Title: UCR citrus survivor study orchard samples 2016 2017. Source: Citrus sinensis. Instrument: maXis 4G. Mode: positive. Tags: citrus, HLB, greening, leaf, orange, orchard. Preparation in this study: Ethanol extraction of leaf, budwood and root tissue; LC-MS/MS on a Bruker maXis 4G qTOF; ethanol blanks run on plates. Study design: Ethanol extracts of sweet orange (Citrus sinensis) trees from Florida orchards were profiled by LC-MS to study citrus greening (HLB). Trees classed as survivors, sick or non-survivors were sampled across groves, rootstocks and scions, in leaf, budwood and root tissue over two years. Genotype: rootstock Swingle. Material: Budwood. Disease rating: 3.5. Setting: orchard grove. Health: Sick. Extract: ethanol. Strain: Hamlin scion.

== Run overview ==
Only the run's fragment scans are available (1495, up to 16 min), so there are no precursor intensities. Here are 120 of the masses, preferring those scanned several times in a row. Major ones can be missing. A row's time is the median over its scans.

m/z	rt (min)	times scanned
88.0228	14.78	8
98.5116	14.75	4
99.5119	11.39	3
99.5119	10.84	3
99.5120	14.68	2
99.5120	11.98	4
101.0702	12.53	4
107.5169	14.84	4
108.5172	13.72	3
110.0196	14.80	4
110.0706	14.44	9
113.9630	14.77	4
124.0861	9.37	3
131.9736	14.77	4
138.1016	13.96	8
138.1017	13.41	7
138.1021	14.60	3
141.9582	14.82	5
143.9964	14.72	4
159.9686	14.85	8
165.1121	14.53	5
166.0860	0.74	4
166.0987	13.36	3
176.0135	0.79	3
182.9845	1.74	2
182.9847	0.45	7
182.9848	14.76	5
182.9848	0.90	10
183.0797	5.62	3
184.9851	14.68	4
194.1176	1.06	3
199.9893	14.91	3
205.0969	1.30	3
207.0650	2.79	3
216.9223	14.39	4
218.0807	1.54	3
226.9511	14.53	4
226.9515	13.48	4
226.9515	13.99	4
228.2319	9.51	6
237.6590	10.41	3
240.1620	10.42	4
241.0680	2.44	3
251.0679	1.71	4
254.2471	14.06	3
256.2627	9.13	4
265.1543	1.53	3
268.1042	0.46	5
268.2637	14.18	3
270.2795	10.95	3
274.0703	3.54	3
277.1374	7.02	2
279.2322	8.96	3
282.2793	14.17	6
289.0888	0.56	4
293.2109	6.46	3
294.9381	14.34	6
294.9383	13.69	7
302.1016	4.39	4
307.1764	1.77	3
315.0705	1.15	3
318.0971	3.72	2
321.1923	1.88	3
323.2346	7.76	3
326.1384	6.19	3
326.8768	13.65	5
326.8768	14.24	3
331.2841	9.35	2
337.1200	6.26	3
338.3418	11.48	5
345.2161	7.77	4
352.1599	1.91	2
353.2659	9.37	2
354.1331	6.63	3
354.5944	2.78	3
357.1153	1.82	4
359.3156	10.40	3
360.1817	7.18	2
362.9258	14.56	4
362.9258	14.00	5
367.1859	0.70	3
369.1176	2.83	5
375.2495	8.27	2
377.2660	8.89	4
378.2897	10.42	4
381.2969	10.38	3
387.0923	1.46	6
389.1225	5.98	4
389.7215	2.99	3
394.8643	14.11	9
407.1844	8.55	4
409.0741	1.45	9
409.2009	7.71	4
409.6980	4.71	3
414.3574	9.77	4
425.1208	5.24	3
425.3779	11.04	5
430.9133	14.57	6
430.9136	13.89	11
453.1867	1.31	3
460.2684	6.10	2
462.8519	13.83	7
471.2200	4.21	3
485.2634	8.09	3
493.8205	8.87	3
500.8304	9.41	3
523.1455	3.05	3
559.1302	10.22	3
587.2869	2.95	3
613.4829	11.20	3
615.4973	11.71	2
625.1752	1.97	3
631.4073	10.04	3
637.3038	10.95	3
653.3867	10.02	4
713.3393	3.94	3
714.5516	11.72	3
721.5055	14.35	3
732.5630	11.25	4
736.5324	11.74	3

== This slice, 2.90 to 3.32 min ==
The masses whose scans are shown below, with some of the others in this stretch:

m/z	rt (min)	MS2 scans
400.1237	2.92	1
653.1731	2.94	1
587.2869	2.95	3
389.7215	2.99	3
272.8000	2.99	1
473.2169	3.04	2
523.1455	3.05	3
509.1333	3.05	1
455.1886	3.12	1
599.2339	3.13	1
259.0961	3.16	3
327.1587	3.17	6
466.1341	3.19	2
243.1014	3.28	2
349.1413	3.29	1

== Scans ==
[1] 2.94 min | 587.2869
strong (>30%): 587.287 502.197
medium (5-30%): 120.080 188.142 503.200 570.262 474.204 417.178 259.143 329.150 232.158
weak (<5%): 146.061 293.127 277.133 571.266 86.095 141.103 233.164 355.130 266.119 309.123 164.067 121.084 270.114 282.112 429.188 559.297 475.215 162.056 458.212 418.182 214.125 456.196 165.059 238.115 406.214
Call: Mass differences fit NH3 to 570.262. C33H39N4O6+; most likely C33H38N4O6 as [M+H]+. No structure assigned. (p = 0.86)

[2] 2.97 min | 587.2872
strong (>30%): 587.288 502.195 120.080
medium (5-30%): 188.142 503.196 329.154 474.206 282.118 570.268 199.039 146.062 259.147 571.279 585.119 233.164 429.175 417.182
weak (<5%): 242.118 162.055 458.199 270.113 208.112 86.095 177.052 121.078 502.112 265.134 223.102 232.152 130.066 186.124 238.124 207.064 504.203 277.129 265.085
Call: C33H39N4O6+; most likely C33H38N4O6 as [M+H]+. No structure assigned. (p = 0.83) Likely class: Carboxylic acids and derivatives.

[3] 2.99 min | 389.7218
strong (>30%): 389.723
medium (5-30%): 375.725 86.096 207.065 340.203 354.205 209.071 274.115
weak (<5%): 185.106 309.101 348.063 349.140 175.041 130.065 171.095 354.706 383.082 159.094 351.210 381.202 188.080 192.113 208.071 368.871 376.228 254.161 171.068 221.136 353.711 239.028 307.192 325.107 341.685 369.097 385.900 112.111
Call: Low-mass fragments fit 130.065 C9H8N+, 112.111 C7H14N+, 86.096 C5H12N+. Commonly read as 130.065 (indole methylene), 86.096 (leucine or isoleucine immonium), though other structures fit.

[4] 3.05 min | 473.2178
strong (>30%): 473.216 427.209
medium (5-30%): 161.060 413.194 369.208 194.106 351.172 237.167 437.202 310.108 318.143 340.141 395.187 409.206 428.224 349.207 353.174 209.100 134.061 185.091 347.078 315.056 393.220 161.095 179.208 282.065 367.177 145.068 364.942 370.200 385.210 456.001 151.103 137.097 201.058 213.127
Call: Mass differences fit C2H4O2 to 413.194. Ion formula C26H33O8+; adduct and structure open. This scan alone may not settle the call.

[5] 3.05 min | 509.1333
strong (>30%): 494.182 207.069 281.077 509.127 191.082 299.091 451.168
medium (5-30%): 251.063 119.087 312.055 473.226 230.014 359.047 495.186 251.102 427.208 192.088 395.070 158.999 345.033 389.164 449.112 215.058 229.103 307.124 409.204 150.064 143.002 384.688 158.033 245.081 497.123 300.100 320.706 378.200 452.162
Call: Mass differences fit C2H4O2 to 449.112.

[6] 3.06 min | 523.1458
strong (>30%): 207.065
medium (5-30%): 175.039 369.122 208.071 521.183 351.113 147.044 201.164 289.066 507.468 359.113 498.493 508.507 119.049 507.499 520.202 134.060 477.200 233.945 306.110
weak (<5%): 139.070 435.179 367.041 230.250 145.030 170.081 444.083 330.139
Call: Tentative composition C24H27O13+. (p = 0.59)

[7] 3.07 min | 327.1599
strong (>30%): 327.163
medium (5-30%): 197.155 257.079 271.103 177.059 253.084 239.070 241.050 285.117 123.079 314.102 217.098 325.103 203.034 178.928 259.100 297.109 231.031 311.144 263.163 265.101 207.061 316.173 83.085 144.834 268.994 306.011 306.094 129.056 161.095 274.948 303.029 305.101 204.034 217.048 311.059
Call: Low-mass fragments fit 83.085 C6H11+.

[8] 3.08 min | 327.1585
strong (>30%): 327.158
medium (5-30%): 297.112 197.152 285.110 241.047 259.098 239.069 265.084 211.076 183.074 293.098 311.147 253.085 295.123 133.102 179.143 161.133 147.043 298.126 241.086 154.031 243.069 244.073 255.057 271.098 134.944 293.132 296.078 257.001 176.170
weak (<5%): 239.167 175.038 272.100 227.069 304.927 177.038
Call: Mass differences fit C3H6 to 285.110. [M+H]+ of C20H22O4; a weak lead is Dentatin, C=CC(C)(C)c1c2c(c(OC)c3ccc(=O)oc13)C=CC(C)(C)O2 or something close to it.

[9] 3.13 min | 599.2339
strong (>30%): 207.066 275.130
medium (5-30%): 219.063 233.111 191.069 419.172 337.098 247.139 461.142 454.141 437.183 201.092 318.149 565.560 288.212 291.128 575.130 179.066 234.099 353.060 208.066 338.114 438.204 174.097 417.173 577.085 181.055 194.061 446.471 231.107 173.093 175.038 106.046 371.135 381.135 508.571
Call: Mass differences fit C6H10O5 to 437.183, C6H12O6 to 419.172, C12H20O10 to 275.130.

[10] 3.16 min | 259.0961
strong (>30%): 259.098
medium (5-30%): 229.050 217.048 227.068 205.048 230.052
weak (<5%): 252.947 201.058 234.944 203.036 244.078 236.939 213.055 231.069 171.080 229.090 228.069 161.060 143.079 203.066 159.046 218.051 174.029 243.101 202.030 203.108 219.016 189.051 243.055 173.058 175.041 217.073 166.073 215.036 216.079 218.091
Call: Mass differences fit CH4O to 227.068, C3H6 to 217.048, C2H6O to 213.055. Ion formula C15H15O4+; adduct and structure open. This scan alone may not settle the call. (p = 0.98).
Ranked candidates for C15H14O4 [M+H]+:
5-Methoxyseselin, COc1cc2c(c3oc(=O)ccc13)C=CC(C)(C)O2 0.08
4-methoxy-8,8-dimethylpyrano[2,3-f]chromen-2-one, COc1cc(=O)oc2c3c(ccc12)OC(C)(C)C=C3 0.07
Alloxanthoxyletin, COc1cc2oc(=O)ccc2c2c1C=CC(C)(C)O2 0.05
Xanthoxyletin, COc1c2c(cc3oc(=O)ccc13)OC(C)(C)C=C2 0.03
something else 0.77

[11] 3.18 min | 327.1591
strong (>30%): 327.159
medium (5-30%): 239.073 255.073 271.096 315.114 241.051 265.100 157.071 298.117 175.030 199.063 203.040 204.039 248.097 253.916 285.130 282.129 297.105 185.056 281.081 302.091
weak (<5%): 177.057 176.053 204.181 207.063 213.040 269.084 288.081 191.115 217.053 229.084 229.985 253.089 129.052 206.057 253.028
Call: Mass differences fit C4H8 to 271.096. Ion formula C20H23O4+; adduct and structure open. This scan alone may not settle the call.

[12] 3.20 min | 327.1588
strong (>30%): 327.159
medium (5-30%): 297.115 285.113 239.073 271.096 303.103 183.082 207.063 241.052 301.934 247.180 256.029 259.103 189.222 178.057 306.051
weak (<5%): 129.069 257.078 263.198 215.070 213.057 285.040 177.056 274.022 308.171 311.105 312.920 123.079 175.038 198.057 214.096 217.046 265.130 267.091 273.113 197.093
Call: Mass differences fit C3H6 to 285.113, C4H8 to 271.096. Ion formula C20H23O4+; adduct and structure open.

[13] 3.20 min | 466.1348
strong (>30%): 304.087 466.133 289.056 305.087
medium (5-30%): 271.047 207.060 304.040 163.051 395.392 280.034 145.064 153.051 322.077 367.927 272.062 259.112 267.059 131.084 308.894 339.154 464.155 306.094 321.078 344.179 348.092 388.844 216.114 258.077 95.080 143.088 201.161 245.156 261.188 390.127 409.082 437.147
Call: Tentative composition C21H24NO11+.

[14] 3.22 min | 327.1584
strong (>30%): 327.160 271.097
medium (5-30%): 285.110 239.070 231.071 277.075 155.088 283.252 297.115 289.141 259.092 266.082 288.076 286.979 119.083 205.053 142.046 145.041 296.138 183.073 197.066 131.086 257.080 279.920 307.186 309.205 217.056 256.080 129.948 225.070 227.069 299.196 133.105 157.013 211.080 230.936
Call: Mass differences fit C3H6 to 285.110, C4H8 to 271.097. C20H23O4+; most likely C20H22O4 as [M+H]+. No structure assigned.

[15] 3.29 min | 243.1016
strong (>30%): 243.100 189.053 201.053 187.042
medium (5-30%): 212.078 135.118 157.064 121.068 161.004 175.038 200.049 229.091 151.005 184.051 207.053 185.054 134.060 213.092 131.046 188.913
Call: Mass differences fit CH2O to 213.092, C3H6 to 201.053, C5H8 to 175.038. Ion formula C15H15O3+; adduct and structure open.

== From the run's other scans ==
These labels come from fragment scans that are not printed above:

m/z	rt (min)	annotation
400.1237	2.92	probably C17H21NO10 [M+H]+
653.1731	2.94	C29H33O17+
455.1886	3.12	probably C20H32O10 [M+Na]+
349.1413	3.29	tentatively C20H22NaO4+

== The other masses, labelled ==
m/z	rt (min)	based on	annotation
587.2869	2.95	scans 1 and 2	probably C33H38N4O6 [M+H]+
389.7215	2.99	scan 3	no label
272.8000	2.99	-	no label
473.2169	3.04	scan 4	probably C26H33O8+
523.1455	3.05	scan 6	tentatively C24H27O13+
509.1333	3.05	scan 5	no label
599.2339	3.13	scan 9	no label
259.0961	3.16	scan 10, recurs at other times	probably C15H15O4+ (perhaps background, or a peak's tail)
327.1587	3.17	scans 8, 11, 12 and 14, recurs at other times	tentatively Dentatin or an isomer, C20H22O4 [M+H]+ (perhaps background, or a peak's tail)
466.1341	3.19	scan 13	tentatively C21H24NO11+
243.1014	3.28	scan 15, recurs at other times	probably C15H15O3+ (perhaps background, or a peak's tail)